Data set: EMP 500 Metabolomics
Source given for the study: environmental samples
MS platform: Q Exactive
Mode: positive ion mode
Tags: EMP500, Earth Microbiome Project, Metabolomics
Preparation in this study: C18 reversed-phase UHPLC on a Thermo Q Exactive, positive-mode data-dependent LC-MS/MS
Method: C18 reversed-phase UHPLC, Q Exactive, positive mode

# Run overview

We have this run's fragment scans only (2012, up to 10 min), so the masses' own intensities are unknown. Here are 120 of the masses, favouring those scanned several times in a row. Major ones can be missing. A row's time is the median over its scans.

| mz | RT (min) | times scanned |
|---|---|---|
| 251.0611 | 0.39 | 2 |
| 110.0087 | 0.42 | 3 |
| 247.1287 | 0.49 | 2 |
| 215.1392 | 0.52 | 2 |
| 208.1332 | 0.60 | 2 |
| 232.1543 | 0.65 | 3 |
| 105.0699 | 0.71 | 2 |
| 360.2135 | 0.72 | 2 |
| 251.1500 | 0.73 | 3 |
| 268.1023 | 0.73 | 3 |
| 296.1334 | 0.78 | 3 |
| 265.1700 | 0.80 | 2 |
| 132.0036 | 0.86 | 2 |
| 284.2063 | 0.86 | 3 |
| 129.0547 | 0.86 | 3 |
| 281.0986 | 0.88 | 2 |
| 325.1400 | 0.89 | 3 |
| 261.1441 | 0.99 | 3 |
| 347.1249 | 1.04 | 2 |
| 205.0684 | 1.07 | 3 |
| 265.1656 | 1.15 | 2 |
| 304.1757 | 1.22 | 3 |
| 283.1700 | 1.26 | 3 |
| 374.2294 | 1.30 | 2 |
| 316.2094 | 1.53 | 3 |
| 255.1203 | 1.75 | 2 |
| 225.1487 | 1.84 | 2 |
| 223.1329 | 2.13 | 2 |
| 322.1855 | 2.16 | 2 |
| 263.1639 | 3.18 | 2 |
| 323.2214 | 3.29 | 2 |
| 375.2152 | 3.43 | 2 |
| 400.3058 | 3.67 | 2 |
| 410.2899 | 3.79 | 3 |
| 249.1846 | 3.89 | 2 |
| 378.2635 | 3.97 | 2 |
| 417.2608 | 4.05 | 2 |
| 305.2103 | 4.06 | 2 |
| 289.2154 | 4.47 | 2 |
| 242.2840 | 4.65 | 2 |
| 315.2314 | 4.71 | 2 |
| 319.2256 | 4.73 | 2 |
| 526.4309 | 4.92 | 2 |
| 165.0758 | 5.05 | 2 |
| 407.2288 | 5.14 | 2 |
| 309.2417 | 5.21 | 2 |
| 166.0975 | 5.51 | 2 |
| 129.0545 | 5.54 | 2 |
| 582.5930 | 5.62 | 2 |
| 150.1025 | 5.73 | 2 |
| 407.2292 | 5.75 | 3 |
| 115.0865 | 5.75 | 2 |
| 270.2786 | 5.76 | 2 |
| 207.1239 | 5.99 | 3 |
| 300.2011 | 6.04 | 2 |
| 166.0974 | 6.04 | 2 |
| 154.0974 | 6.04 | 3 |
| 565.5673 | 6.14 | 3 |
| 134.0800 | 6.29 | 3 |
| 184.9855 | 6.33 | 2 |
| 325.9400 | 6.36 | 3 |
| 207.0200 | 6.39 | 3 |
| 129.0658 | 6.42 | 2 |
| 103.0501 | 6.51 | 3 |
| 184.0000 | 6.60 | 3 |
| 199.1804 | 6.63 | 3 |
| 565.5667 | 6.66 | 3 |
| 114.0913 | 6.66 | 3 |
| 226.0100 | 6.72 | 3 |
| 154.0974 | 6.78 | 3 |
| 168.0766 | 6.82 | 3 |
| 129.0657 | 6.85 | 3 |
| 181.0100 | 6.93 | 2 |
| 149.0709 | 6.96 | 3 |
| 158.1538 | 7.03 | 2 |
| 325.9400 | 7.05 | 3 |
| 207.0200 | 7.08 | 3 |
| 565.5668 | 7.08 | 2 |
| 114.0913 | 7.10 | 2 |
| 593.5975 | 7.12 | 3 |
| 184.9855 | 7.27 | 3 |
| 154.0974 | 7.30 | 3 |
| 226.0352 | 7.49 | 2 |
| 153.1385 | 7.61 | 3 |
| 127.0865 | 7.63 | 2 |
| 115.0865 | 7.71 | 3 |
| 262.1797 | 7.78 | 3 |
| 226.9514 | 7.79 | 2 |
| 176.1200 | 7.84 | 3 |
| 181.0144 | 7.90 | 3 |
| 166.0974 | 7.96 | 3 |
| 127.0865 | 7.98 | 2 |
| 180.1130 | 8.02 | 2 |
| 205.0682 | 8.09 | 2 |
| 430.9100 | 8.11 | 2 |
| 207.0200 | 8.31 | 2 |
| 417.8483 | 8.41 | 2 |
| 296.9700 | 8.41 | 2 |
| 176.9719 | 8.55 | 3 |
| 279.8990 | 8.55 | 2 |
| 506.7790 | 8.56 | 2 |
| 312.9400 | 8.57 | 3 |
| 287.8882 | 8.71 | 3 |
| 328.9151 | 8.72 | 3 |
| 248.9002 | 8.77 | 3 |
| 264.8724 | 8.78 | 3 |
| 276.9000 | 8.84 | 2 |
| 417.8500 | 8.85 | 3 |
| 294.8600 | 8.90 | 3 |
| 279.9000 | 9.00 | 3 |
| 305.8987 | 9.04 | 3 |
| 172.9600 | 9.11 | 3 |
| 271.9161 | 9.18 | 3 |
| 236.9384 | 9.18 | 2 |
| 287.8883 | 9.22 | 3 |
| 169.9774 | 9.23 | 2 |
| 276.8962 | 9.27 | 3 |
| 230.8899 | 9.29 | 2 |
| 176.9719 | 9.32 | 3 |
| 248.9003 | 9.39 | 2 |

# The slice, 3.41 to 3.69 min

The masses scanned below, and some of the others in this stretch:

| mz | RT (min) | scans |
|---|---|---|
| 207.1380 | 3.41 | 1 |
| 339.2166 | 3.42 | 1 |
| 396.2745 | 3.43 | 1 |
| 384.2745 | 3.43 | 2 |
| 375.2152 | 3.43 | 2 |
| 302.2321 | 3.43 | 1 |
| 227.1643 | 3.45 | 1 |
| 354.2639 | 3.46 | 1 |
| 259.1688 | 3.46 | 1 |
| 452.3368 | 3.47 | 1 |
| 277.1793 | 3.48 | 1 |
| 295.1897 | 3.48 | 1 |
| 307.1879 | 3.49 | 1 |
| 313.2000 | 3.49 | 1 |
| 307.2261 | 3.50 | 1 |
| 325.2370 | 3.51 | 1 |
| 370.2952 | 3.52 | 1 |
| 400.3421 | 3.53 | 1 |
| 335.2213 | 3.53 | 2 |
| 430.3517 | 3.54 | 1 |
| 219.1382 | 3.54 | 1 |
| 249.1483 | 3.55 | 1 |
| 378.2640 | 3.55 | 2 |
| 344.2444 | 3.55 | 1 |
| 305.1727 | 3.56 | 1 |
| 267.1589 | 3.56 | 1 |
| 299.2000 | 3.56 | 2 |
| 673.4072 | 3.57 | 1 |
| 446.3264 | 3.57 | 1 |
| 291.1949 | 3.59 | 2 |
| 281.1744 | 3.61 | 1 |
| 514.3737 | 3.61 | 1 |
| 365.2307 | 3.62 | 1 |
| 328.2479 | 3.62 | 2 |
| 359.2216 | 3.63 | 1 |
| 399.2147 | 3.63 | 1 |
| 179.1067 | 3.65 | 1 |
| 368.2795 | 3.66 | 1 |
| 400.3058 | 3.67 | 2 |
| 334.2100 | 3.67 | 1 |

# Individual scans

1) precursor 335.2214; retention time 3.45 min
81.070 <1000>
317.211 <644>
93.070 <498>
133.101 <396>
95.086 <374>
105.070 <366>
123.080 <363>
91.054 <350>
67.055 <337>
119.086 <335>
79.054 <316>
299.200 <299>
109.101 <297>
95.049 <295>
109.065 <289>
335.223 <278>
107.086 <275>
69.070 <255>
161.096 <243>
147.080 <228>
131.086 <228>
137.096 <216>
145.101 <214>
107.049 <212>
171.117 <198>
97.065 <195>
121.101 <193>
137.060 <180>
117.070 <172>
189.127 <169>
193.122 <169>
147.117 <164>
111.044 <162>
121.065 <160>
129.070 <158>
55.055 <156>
Composition C20H31O4+; not identified further. (p = 1.00).
Peak formulas, by exact mass:
55.055 = C4H7+
67.055 = C5H7+
69.070 = C5H9+
79.054 = C6H7+
81.070 = C6H9+
91.054 = C7H7+
93.070 = C7H9+
95.049 = C6H7O+
95.086 = C7H11+
97.065 = C6H9O+
105.070 = C8H9+
107.049 = C7H7O+
107.086 = C8H11+
109.065 = C7H9O+
109.101 = C8H13+
111.044 = C6H7O2+
117.070 = C9H9+
119.086 = C9H11+
121.065 = C8H9O+
121.101 = C9H13+
123.080 = C8H11O+
129.070 = C10H9+
131.086 = C10H11+
133.101 = C10H13+
137.060 = C8H9O2+ (C12H22O2 lost)
137.096 = C9H13O+ (C11H18O3 lost)
145.101 = C11H13+ (C9H18O4 lost)
147.080 = C10H11O+ (C10H20O3 lost)
147.117 = C11H15+ (C9H16O4 lost)
161.096 = C11H13O+ (C9H18O3 lost)
171.117 = C13H15+ (C7H16O4 lost)
189.127 = C13H17O+ (C7H14O3 lost)
193.122 = C12H17O2+ (C8H14O2 lost)
299.200 = C20H27O2+ (2 H2O lost)
317.211 = C20H29O3+ (H2O lost)
335.223 = C20H31O4+ (precursor)

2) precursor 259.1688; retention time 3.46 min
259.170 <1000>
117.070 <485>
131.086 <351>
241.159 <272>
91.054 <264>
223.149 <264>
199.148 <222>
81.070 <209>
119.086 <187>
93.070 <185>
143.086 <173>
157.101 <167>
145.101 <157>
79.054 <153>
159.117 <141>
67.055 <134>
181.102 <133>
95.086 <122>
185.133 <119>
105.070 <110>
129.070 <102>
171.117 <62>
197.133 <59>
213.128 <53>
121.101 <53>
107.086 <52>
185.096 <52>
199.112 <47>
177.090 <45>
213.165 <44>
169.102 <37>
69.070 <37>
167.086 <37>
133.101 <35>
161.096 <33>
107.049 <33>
Composition C17H23O2+; not identified further. (p = 1.00).
Peak formulas, by exact mass:
67.055 = C5H7+ (C12H16O2 lost)
69.070 = C5H9+ (C12H14O2 lost)
79.054 = C6H7+ (C11H16O2 lost)
81.070 = C6H9+ (C11H14O2 lost)
91.054 = C7H7+ (C10H16O2 lost)
93.070 = C7H9+ (C10H14O2 lost)
95.086 = C7H11+ (C10H12O2 lost)
105.070 = C8H9+ (C9H14O2 lost)
107.049 = C7H7O+ (C10H16O lost)
107.086 = C8H11+ (C9H12O2 lost)
117.070 = C9H9+ (C8H14O2 lost)
119.086 = C9H11+ (C8H12O2 lost)
121.101 = C9H13+ (C8H10O2 lost)
129.070 = C10H9+ (C7H14O2 lost)
131.086 = C10H11+ (C7H12O2 lost)
133.101 = C10H13+ (C7H10O2 lost)
143.086 = C11H11+ (C6H12O2 lost)
145.101 = C11H13+ (C6H10O2 lost)
157.101 = C12H13+ (C5H10O2 lost)
159.117 = C12H15+ (C5H8O2 lost)
161.096 = C11H13O+ (C6H10O lost)
169.102 = C13H13+ (C4H10O2 lost)
171.117 = C13H15+ (C4H8O2 lost)
177.090 = C11H13O2+ (C6H10 lost)
181.102 = C14H13+
185.096 = C13H13O+ (C4H10O lost)
185.133 = C14H17+ (C3H6O2 lost)
197.133 = C15H17+ (C2H6O2 lost)
199.112 = C14H15O+ (C3H8O lost)
199.148 = C15H19+ (C2H4O2 lost)
213.128 = C15H17O+ (C2H6O lost)
213.165 = C16H21+ (CH2O2 lost)
223.149 = C17H19+ (2 H2O lost)
241.159 = C17H21O+ (H2O lost)
259.170 = C17H23O2+ (precursor)

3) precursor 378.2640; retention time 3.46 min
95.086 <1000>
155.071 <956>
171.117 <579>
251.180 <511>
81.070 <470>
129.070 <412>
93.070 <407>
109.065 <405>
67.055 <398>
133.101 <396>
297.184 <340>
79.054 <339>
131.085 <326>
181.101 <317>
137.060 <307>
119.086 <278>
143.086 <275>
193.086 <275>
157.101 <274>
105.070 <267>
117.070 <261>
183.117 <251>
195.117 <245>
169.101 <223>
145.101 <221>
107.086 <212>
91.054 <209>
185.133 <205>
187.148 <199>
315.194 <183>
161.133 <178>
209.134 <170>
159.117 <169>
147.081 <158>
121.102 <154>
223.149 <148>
C22H36NO4+; most likely C22H32O4 as [M+NH4]+. No structure assigned. (p = 0.75).
Peak formulas, by exact mass:
67.055 = C5H7+
79.054 = C6H7+
81.070 = C6H9+
91.054 = C7H7+
93.070 = C7H9+
95.086 = C7H11+
105.070 = C8H9+
107.086 = C8H11+
109.065 = C7H9O+
117.070 = C9H9+
119.086 = C9H11+
121.102 = C9H13+
129.070 = C10H9+
131.085 = C10H11+
133.101 = C10H13+
137.060 = C8H9O2+
143.086 = C11H11+
145.101 = C11H13+
147.081 = C10H11O+
155.071 = C8H11O3+
157.101 = C12H13+
159.117 = C12H15+
161.133 = C12H17+
169.101 = C13H13+
171.117 = C13H15+
181.101 = C14H13+
183.117 = C14H15+
185.133 = C14H17+ (C8H19NO4 lost)
187.148 = C14H19+ (C8H17NO4 lost)
193.086 = C11H13O3+ (C11H23NO lost)
195.117 = C15H15+
251.180 = C19H23+
297.184 = C20H25O2+
315.194 = C20H27O3+
Possible structures for C22H32O4 [M+NH4]+ (probability):
Iloprost, CC#CCC(C)C(O)C=CC1C(O)CC2CC(=CCCCC(=O)O)CC21 15%
none of these 85%

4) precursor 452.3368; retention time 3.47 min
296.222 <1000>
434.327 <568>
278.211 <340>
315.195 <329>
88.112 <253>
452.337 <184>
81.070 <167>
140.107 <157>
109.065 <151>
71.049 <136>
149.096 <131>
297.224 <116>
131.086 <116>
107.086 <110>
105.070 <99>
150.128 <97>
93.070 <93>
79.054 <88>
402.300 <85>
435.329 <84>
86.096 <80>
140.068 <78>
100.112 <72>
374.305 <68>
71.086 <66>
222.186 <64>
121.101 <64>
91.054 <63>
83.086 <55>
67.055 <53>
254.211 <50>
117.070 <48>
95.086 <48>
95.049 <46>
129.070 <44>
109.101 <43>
C26H46NO5+; most likely C26H45NO5 as [M+H]+. No structure assigned. (p = 0.84).
Peak formulas, by exact mass:
67.055 = C5H7+
71.049 = C4H7O+
71.086 = C5H11+
79.054 = C6H7+
81.070 = C6H9+
83.086 = C6H11+
86.096 = C5H12N+
88.112 = C5H14N+
91.054 = C7H7+
93.070 = C7H9+
95.049 = C6H7O+
95.086 = C7H11+
100.112 = C6H14N+
105.070 = C8H9+
107.086 = C8H11+
109.065 = C7H9O+
109.101 = C8H13+
117.070 = C9H9+
121.101 = C9H13+
129.070 = C10H9+
131.086 = C10H11+
140.107 = C8H14NO+
149.096 = C10H13O+
150.128 = C10H16N+
222.186 = C14H24NO+
254.211 = C15H28NO2+ (C11H18O3 lost)
278.211 = C17H28NO2+ (C9H18O3 lost)
296.222 = C17H30NO3+ (C9H16O2 lost)
374.305 = C24H40NO2+ (C2H6O3 lost)
402.300 = C25H40NO3+
434.327 = C26H44NO4+ (H2O lost)
452.337 = C26H46NO5+ (precursor)

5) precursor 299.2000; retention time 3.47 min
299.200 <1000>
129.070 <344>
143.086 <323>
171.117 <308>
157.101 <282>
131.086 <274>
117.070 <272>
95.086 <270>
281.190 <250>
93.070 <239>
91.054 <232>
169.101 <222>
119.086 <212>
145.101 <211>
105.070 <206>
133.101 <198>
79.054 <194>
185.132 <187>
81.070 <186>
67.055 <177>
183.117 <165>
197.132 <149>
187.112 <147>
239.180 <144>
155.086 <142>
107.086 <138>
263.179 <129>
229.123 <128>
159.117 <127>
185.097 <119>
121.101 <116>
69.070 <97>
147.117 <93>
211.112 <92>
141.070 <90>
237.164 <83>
Composition C20H27O2+; not identified further. (p = 1.00).
Peak formulas, by exact mass:
67.055 = C5H7+
69.070 = C5H9+
79.054 = C6H7+
81.070 = C6H9+
91.054 = C7H7+
93.070 = C7H9+
95.086 = C7H11+
105.070 = C8H9+ (C12H18O2 lost)
107.086 = C8H11+ (C12H16O2 lost)
117.070 = C9H9+ (C11H18O2 lost)
119.086 = C9H11+ (C11H16O2 lost)
121.101 = C9H13+ (C11H14O2 lost)
129.070 = C10H9+ (C10H18O2 lost)
131.086 = C10H11+ (C10H16O2 lost)
133.101 = C10H13+ (C10H14O2 lost)
141.070 = C11H9+ (C9H18O2 lost)
143.086 = C11H11+ (C9H16O2 lost)
145.101 = C11H13+ (C9H14O2 lost)
147.117 = C11H15+ (C9H12O2 lost)
155.086 = C12H11+ (C8H16O2 lost)
157.101 = C12H13+ (C8H14O2 lost)
159.117 = C12H15+ (C8H12O2 lost)
169.101 = C13H13+ (C7H14O2 lost)
171.117 = C13H15+ (C7H12O2 lost)
183.117 = C14H15+ (C6H12O2 lost)
185.097 = C13H13O+ (C7H14O lost)
185.132 = C14H17+ (C6H10O2 lost)
187.112 = C13H15O+ (C7H12O lost)
197.132 = C15H17+ (C5H10O2 lost)
211.112 = C15H15O+ (C5H12O lost)
229.123 = C15H17O2+ (C5H10 lost)
237.164 = C18H21+ (C2H6O2 lost)
239.180 = C18H23+ (C2H4O2 lost)
263.179 = C20H23+ (2 H2O lost)
281.190 = C20H25O+ (H2O lost)
299.200 = C20H27O2+ (precursor)

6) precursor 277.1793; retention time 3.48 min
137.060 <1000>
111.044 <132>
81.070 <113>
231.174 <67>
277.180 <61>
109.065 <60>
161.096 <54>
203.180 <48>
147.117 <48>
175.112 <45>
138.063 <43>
Composition C17H25O3+; not identified further. (p = 1.00).
Peak formulas, by exact mass:
81.070 = C6H9+ (C11H16O3 lost)
109.065 = C7H9O+ (C10H16O2 lost)
111.044 = C6H7O2+ (C11H18O lost)
137.060 = C8H9O2+ (C9H16O lost)
147.117 = C11H15+ (C6H10O3 lost)
161.096 = C11H13O+ (C6H12O2 lost)
175.112 = C12H15O+ (C5H10O2 lost)
203.180 = C15H23+ (C2H2O3 lost)
231.174 = C16H23O+ (CH2O2 lost)
277.180 = C17H25O3+ (precursor)

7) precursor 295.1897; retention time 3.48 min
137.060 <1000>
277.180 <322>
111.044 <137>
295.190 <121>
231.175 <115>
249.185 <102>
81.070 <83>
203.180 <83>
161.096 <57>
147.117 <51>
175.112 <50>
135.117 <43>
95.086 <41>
Composition C17H27O4+; not identified further. (p = 0.99).
Peak formulas, by exact mass:
81.070 = C6H9+
95.086 = C7H11+
111.044 = C6H7O2+ (C11H20O2 lost)
135.117 = C10H15+ (C7H12O4 lost)
137.060 = C8H9O2+ (C9H18O2 lost)
147.117 = C11H15+ (C6H12O4 lost)
161.096 = C11H13O+ (C6H14O3 lost)
175.112 = C12H15O+ (C5H12O3 lost)
203.180 = C15H23+ (C2H4O4 lost)
231.175 = C16H23O+ (CH2O2 + H2O lost)
249.185 = C16H25O2+ (CH2O2 lost)
277.180 = C17H25O3+ (H2O lost)
295.190 = C17H27O4+ (precursor)

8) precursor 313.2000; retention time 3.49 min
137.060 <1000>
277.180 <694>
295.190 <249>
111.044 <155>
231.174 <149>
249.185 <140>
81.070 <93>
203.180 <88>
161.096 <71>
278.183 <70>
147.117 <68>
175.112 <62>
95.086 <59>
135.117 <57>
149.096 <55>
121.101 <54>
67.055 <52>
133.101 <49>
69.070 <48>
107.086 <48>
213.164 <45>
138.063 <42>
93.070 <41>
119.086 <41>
C17H29O5+; most likely C17H28O5 as [M+H]+. No structure assigned. (p = 0.94).
Peak formulas, by exact mass:
67.055 = C5H7+
69.070 = C5H9+
81.070 = C6H9+
93.070 = C7H9+
95.086 = C7H11+
107.086 = C8H11+
111.044 = C6H7O2+
119.086 = C9H11+ (C8H18O5 lost)
121.101 = C9H13+ (C8H16O5 lost)
133.101 = C10H13+ (C7H16O5 lost)
135.117 = C10H15+ (C7H14O5 lost)
137.060 = C8H9O2+ (C9H20O3 lost)
147.117 = C11H15+ (C6H14O5 lost)
149.096 = C10H13O+ (C7H16O4 lost)
161.096 = C11H13O+
203.180 = C15H23+ (C2H6O5 lost)
213.164 = C16H21+
231.174 = C16H23O+
249.185 = C16H25O2+ (CH2O2 + H2O lost)
277.180 = C17H25O3+ (2 H2O lost)
295.190 = C17H27O4+ (H2O lost)
Possible structures for C17H28O5 [M+H]+ (probability):
11-(2-hydroxy-3,4-dimethyl-5-oxofuran-2-yl)undecanoic acid, CC1=C(C)C(O)(CCCCCCCCCCC(=O)O)OC1=O 46%
none of these 54%

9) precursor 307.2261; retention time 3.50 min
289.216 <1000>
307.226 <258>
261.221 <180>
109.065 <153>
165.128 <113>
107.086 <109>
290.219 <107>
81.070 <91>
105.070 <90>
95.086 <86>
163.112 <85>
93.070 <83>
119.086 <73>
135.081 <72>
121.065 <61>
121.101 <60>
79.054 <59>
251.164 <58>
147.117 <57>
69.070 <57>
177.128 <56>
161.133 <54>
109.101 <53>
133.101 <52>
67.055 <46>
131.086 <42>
Composition C19H31O3+; not identified further. (p = 1.00).
Peak formulas, by exact mass:
67.055 = C5H7+
69.070 = C5H9+
79.054 = C6H7+
81.070 = C6H9+
93.070 = C7H9+
95.086 = C7H11+
105.070 = C8H9+
107.086 = C8H11+
109.065 = C7H9O+ (C12H22O2 lost)
109.101 = C8H13+ (C11H18O3 lost)
119.086 = C9H11+ (C10H20O3 lost)
121.065 = C8H9O+ (C11H22O2 lost)
121.101 = C9H13+ (C10H18O3 lost)
131.086 = C10H11+ (C9H20O3 lost)
133.101 = C10H13+ (C9H18O3 lost)
135.081 = C9H11O+ (C10H20O2 lost)
147.117 = C11H15+ (C8H16O3 lost)
161.133 = C12H17+ (C7H14O3 lost)
163.112 = C11H15O+ (C8H16O2 lost)
165.128 = C11H17O+ (C8H14O2 lost)
177.128 = C12H17O+ (C7H14O2 lost)
251.164 = C15H23O3+ (C4H8 lost)
261.221 = C18H29O+ (CH2O2 lost)
289.216 = C19H29O2+ (H2O lost)
307.226 = C19H31O3+ (precursor)

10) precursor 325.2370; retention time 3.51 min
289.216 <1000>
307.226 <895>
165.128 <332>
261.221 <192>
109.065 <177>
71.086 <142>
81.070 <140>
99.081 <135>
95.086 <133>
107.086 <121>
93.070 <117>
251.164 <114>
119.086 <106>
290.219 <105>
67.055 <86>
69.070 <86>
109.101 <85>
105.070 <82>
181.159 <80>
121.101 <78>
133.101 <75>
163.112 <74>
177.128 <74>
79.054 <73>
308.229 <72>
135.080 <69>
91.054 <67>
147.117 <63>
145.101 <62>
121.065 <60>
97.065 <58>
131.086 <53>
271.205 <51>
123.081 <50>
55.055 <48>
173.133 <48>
Level 3: related to FA 18:2;O, with +CO (+27.9949 Da). 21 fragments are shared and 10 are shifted. Ion C19H33O4+, neutral C19H32O4. Treat the relationship as a lead only.
Peak formulas, by exact mass:
79.054 = C6H7+
81.070 = C6H9+
93.070 = C7H9+
95.086 = C7H11+
99.081 = C6H11O+
105.070 = C8H9+
107.086 = C8H11+
109.065 = C7H9O+
109.101 = C8H13+
119.086 = C9H11+
121.065 = C8H9O+
121.101 = C9H13+
123.081 = C8H11O+
131.086 = C10H11+
133.101 = C10H13+ (C9H20O4 lost)
135.080 = C9H11O+ (C10H22O3 lost)
145.101 = C11H13+
147.117 = C11H15+ (C8H18O4 lost)
163.112 = C11H15O+ (C8H18O3 lost)
165.128 = C11H17O+ (C8H16O3 lost)
173.133 = C13H17+
177.128 = C12H17O+ (C7H16O3 lost)
181.159 = C12H21O+ (C7H12O3 lost)
251.164 = C15H23O3+ (C4H10O lost)
261.221 = C18H29O+ (CH2O2 + H2O lost)
271.205 = C19H27O+ (3 H2O lost)
289.216 = C19H29O2+ (2 H2O lost)
307.226 = C19H31O3+ (H2O lost)

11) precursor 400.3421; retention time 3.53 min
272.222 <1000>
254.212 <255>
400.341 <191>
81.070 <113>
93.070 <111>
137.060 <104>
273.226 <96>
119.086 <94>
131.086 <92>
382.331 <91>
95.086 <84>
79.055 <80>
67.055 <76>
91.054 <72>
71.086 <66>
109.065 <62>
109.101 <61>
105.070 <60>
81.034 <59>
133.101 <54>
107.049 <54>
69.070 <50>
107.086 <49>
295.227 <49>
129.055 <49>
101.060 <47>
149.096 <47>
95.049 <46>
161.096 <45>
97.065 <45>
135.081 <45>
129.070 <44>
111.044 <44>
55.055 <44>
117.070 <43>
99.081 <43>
Ion formula probably C23H46NO4+. (p = 0.86).
Peak formulas, by exact mass:
55.055 = C4H7+
67.055 = C5H7+
69.070 = C5H9+
71.086 = C5H11+
79.055 = C6H7+
81.034 = C5H5O+
81.070 = C6H9+
91.054 = C7H7+
93.070 = C7H9+
95.049 = C6H7O+
95.086 = C7H11+
97.065 = C6H9O+
99.081 = C6H11O+
101.060 = C5H9O2+
105.070 = C8H9+
107.049 = C7H7O+
107.086 = C8H11+
109.065 = C7H9O+
109.101 = C8H13+
111.044 = C6H7O2+
117.070 = C9H9+
119.086 = C9H11+
129.055 = C6H9O3+
129.070 = C10H9+
131.086 = C10H11+
133.101 = C10H13+
135.081 = C9H11O+
137.060 = C8H9O2+
149.096 = C10H13O+
161.096 = C11H13O+
254.212 = C15H28NO2+ (C8H18O2 lost)
272.222 = C15H30NO3+ (C8H16O lost)
382.331 = C23H44NO3+ (H2O lost)
400.341 = C23H46NO4+ (precursor)

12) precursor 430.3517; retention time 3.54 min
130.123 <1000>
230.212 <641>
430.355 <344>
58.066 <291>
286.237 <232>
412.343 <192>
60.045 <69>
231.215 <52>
Ion formula probably C24H48NO5+. (p = 0.66).
Peak formulas, by exact mass:
58.066 = C3H8N+
60.045 = C2H6NO+
130.123 = C7H16NO+
230.212 = C13H28NO2+
286.237 = C16H32NO3+ (C8H16O2 lost)
412.343 = C24H46NO4+ (H2O lost)
430.355 = C24H48NO5+ (precursor)

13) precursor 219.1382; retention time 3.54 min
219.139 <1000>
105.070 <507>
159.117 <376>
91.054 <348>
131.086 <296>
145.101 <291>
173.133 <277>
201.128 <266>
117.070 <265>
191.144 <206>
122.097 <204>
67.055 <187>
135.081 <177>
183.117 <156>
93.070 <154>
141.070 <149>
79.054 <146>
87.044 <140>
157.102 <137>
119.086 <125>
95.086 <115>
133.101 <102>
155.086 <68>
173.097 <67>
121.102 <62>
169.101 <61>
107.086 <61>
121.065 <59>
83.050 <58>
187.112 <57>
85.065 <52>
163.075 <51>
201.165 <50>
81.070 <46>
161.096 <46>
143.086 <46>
Composition C14H19O2+; not identified further. (p = 1.00).
Peak formulas, by exact mass:
67.055 = C5H7+ (C9H12O2 lost)
79.054 = C6H7+ (C8H12O2 lost)
81.070 = C6H9+ (C8H10O2 lost)
83.050 = C5H7O+ (C9H12O lost)
85.065 = C5H9O+ (C9H10O lost)
87.044 = C4H7O2+ (C10H12 lost)
91.054 = C7H7+ (C7H12O2 lost)
93.070 = C7H9+ (C7H10O2 lost)
95.086 = C7H11+ (C7H8O2 lost)
105.070 = C8H9+ (C6H10O2 lost)
107.086 = C8H11+ (C6H8O2 lost)
117.070 = C9H9+ (C5H10O2 lost)
119.086 = C9H11+ (C5H8O2 lost)
121.065 = C8H9O+ (C6H10O lost)
121.102 = C9H13+ (C5H6O2 lost)
131.086 = C10H11+ (C4H8O2 lost)
133.101 = C10H13+ (C4H6O2 lost)
135.081 = C9H11O+ (C5H8O lost)
141.070 = C11H9+
143.086 = C11H11+ (C3H8O2 lost)
145.101 = C11H13+ (C3H6O2 lost)
155.086 = C12H11+
157.102 = C12H13+ (C2H6O2 lost)
159.117 = C12H15+ (C2H4O2 lost)
161.096 = C11H13O+ (C3H6O lost)
163.075 = C10H11O2+ (C4H8 lost)
169.101 = C13H13+
173.097 = C12H13O+ (C2H6O lost)
173.133 = C13H17+ (CH2O2 lost)
183.117 = C14H15+ (2 H2O lost)
187.112 = C13H15O+ (CH4O lost)
191.144 = C13H19O+ (CO lost)
201.128 = C14H17O+ (H2O lost)
219.139 = C14H19O2+ (precursor)

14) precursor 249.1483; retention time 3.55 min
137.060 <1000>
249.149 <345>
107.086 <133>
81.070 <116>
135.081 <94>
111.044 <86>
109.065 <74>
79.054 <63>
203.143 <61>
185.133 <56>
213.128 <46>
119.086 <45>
Composition C15H21O3+; not identified further. (p = 1.00).
Peak formulas, by exact mass:
79.054 = C6H7+ (C9H14O3 lost)
81.070 = C6H9+ (C9H12O3 lost)
107.086 = C8H11+ (C7H10O3 lost)
109.065 = C7H9O+ (C8H12O2 lost)
111.044 = C6H7O2+ (C9H14O lost)
119.086 = C9H11+ (C6H10O3 lost)
135.081 = C9H11O+ (C6H10O2 lost)
137.060 = C8H9O2+ (C7H12O lost)
185.133 = C14H17+ (CH2O2 + H2O lost)
203.143 = C14H19O+ (CH2O2 lost)
213.128 = C15H17O+ (2 H2O lost)
249.149 = C15H21O3+ (precursor)

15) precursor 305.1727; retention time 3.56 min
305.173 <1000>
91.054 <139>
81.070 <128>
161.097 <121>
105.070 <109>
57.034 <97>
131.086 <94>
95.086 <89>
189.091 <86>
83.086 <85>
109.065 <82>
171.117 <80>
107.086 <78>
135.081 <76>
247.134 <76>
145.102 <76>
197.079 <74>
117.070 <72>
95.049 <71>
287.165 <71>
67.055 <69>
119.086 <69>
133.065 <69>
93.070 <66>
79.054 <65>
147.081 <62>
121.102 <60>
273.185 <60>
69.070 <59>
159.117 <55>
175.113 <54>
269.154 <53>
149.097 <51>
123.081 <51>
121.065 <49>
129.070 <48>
Composition C18H25O4+; not identified further. (p = 1.00).
Peak formulas, by exact mass:
57.034 = C3H5O+
67.055 = C5H7+
69.070 = C5H9+
79.054 = C6H7+
81.070 = C6H9+
83.086 = C6H11+
91.054 = C7H7+
93.070 = C7H9+
95.049 = C6H7O+
95.086 = C7H11+
105.070 = C8H9+
107.086 = C8H11+ (C10H14O4 lost)
109.065 = C7H9O+ (C11H16O3 lost)
117.070 = C9H9+ (C9H16O4 lost)
119.086 = C9H11+ (C9H14O4 lost)
121.065 = C8H9O+ (C10H16O3 lost)
121.102 = C9H13+ (C9H12O4 lost)
123.081 = C8H11O+ (C10H14O3 lost)
129.070 = C10H9+ (C8H16O4 lost)
131.086 = C10H11+ (C8H14O4 lost)
133.065 = C9H9O+ (C9H16O3 lost)
135.081 = C9H11O+ (C9H14O3 lost)
145.102 = C11H13+ (C7H12O4 lost)
147.081 = C10H11O+ (C8H14O3 lost)
149.097 = C10H13O+ (C8H12O3 lost)
159.117 = C12H15+ (C6H10O4 lost)
161.097 = C11H13O+ (C7H12O3 lost)
171.117 = C13H15+ (C5H10O4 lost)
175.113 = C12H15O+ (C6H10O3 lost)
189.091 = C12H13O2+ (C6H12O2 lost)
247.134 = C15H19O3+ (C3H6O lost)
269.154 = C18H21O2+ (2 H2O lost)
287.165 = C18H23O3+ (H2O lost)
305.173 = C18H25O4+ (precursor)

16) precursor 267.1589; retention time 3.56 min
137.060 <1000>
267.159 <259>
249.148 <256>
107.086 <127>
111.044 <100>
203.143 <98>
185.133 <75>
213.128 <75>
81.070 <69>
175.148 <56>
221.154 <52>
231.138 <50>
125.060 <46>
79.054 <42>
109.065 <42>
Composition C15H23O4+; not identified further. (p = 1.00).
Peak formulas, by exact mass:
79.054 = C6H7+ (C9H16O4 lost)
81.070 = C6H9+ (C9H14O4 lost)
107.086 = C8H11+ (C7H12O4 lost)
109.065 = C7H9O+ (C8H14O3 lost)
111.044 = C6H7O2+ (C9H16O2 lost)
125.060 = C7H9O2+ (C8H14O2 lost)
137.060 = C8H9O2+ (C7H14O2 lost)
175.148 = C13H19+ (C2H4O4 lost)
185.133 = C14H17+
203.143 = C14H19O+ (CH2O2 + H2O lost)
213.128 = C15H17O+ (3 H2O lost)
221.154 = C14H21O2+ (CH2O2 lost)
231.138 = C15H19O2+ (2 H2O lost)
249.148 = C15H21O3+ (H2O lost)
267.159 = C15H23O4+ (precursor)

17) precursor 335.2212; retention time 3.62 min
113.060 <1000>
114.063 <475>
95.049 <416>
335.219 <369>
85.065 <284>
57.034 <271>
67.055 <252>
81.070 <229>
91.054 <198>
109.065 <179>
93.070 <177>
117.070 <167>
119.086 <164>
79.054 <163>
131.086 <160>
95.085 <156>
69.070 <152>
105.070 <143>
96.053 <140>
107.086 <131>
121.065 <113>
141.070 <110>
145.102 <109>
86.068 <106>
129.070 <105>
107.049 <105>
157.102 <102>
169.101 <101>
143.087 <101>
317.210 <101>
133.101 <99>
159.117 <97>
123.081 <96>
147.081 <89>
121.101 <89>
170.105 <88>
Composition C20H31O4+; not identified further. (p = 0.99).
Peak formulas, by exact mass:
57.034 = C3H5O+
67.055 = C5H7+
69.070 = C5H9+
79.054 = C6H7+
81.070 = C6H9+
85.065 = C5H9O+
91.054 = C7H7+
93.070 = C7H9+
95.049 = C6H7O+
95.085 = C7H11+
105.070 = C8H9+
107.049 = C7H7O+
107.086 = C8H11+
109.065 = C7H9O+
113.060 = C6H9O2+
117.070 = C9H9+
119.086 = C9H11+
121.065 = C8H9O+
121.101 = C9H13+
123.081 = C8H11O+
129.070 = C10H9+
131.086 = C10H11+
133.101 = C10H13+
141.070 = C11H9+
143.087 = C11H11+ (C9H20O4 lost)
145.102 = C11H13+ (C9H18O4 lost)
147.081 = C10H11O+ (C10H20O3 lost)
157.102 = C12H13+ (C8H18O4 lost)
159.117 = C12H15+ (C8H16O4 lost)
169.101 = C13H13+
317.210 = C20H29O3+ (H2O lost)
335.219 = C20H31O4+ (precursor)

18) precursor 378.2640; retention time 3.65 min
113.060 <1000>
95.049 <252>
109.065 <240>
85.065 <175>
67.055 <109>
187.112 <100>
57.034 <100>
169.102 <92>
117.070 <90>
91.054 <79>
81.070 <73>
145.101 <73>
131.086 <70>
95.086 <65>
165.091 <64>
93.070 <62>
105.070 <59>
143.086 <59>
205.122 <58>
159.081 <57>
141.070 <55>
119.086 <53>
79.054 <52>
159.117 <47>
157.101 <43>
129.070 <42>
C22H36NO4+; most likely C22H32O4 as [M+NH4]+. No structure assigned. (p = 0.81).
Peak formulas, by exact mass:
57.034 = C3H5O+
67.055 = C5H7+
79.054 = C6H7+
81.070 = C6H9+
85.065 = C5H9O+
91.054 = C7H7+
93.070 = C7H9+
95.049 = C6H7O+
95.086 = C7H11+
105.070 = C8H9+
109.065 = C7H9O+
113.060 = C6H9O2+
117.070 = C9H9+
119.086 = C9H11+
129.070 = C10H9+
131.086 = C10H11+
141.070 = C11H9+
143.086 = C11H11+
145.101 = C11H13+
157.101 = C12H13+
159.081 = C11H11O+
159.117 = C12H15+
165.091 = C10H13O2+
169.102 = C13H13+
187.112 = C13H15O+ (C9H21NO3 lost)
205.122 = C13H17O2+ (C9H19NO2 lost)

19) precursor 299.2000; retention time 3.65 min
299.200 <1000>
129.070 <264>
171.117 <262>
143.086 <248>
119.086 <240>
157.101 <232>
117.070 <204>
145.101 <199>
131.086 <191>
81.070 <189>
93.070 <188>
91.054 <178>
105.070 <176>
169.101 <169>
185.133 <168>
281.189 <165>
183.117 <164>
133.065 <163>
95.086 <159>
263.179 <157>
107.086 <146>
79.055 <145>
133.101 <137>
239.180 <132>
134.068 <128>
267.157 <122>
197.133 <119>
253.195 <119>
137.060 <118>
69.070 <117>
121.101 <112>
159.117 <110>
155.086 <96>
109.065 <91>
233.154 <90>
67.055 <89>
Composition C20H27O2+; not identified further. (p = 1.00).
Peak formulas, by exact mass:
67.055 = C5H7+
69.070 = C5H9+
79.055 = C6H7+
81.070 = C6H9+
91.054 = C7H7+
93.070 = C7H9+
95.086 = C7H11+
105.070 = C8H9+ (C12H18O2 lost)
107.086 = C8H11+ (C12H16O2 lost)
109.065 = C7H9O+ (C13H18O lost)
117.070 = C9H9+ (C11H18O2 lost)
119.086 = C9H11+ (C11H16O2 lost)
121.101 = C9H13+ (C11H14O2 lost)
129.070 = C10H9+ (C10H18O2 lost)
131.086 = C10H11+ (C10H16O2 lost)
133.065 = C9H9O+ (C11H18O lost)
133.101 = C10H13+ (C10H14O2 lost)
137.060 = C8H9O2+ (C12H18 lost)
143.086 = C11H11+ (C9H16O2 lost)
145.101 = C11H13+ (C9H14O2 lost)
155.086 = C12H11+ (C8H16O2 lost)
157.101 = C12H13+ (C8H14O2 lost)
159.117 = C12H15+ (C8H12O2 lost)
169.101 = C13H13+ (C7H14O2 lost)
171.117 = C13H15+ (C7H12O2 lost)
183.117 = C14H15+ (C6H12O2 lost)
185.133 = C14H17+ (C6H10O2 lost)
197.133 = C15H17+ (C5H10O2 lost)
233.154 = C15H21O2+ (C5H6 lost)
239.180 = C18H23+ (C2H4O2 lost)
253.195 = C19H25+ (CH2O2 lost)
263.179 = C20H23+ (2 H2O lost)
281.189 = C20H25O+ (H2O lost)
299.200 = C20H27O2+ (precursor)

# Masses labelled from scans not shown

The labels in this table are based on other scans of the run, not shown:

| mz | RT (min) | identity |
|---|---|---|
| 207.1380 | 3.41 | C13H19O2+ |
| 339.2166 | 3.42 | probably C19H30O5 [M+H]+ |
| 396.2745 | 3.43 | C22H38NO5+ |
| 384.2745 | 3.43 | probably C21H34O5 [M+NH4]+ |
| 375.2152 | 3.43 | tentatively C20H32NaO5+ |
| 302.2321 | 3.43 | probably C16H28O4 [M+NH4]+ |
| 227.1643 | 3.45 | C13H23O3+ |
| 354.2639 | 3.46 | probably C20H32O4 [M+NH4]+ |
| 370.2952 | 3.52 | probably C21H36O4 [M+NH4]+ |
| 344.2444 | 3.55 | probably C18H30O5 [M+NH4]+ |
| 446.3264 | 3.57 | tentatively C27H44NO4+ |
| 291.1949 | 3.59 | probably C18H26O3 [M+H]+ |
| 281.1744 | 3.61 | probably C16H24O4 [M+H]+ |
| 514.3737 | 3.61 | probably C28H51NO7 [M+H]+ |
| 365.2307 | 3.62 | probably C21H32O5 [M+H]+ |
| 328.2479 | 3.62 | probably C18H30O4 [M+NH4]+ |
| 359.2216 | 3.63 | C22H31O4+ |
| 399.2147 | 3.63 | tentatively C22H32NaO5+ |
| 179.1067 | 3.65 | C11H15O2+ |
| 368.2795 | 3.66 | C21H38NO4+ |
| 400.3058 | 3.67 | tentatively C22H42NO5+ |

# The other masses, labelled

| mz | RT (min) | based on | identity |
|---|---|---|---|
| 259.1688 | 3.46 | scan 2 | C17H23O2+ |
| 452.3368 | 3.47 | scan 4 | probably C26H45NO5 [M+H]+ |
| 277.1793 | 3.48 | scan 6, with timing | probably [M+H-2H2O]+ of the molecule that gives 313.2000 (C17H28O5) |
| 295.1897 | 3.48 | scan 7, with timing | probably [M+H-H2O]+ of the molecule that gives 313.2000 (C17H28O5) |
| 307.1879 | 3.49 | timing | probably [M+Na]+ of the molecule that gives 302.2321 (C16H28O4) |
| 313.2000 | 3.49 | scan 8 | probably C17H28O5 [M+H]+ |
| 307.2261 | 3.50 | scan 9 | C19H31O3+ |
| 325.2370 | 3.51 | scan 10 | C19H33O4+ |
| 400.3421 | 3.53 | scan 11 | tentatively C23H46NO4+ |
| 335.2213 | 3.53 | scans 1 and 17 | C20H31O4+ |
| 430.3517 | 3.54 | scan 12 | tentatively C24H48NO5+ |
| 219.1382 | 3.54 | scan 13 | C14H19O2+ |
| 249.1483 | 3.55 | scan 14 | C15H21O3+ |
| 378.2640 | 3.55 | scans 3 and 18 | probably C22H32O4 [M+NH4]+ |
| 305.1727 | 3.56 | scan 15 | C18H25O4+ |
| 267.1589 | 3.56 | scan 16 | C15H23O4+ |
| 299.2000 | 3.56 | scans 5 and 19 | C20H27O2+ |
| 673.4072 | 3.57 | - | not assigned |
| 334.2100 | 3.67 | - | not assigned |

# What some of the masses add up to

- At 3.43 min, 2 masses probably come from one molecule, C16H28O4: 302.2321 [M+NH4]+ and 307.1879 [M+Na]+.
- At 3.49 min, 3 masses probably come from one molecule, C17H28O5: 313.2000 [M+H]+, 295.1897 [M+H-H2O]+ and 277.1793 [M+H-2H2O]+.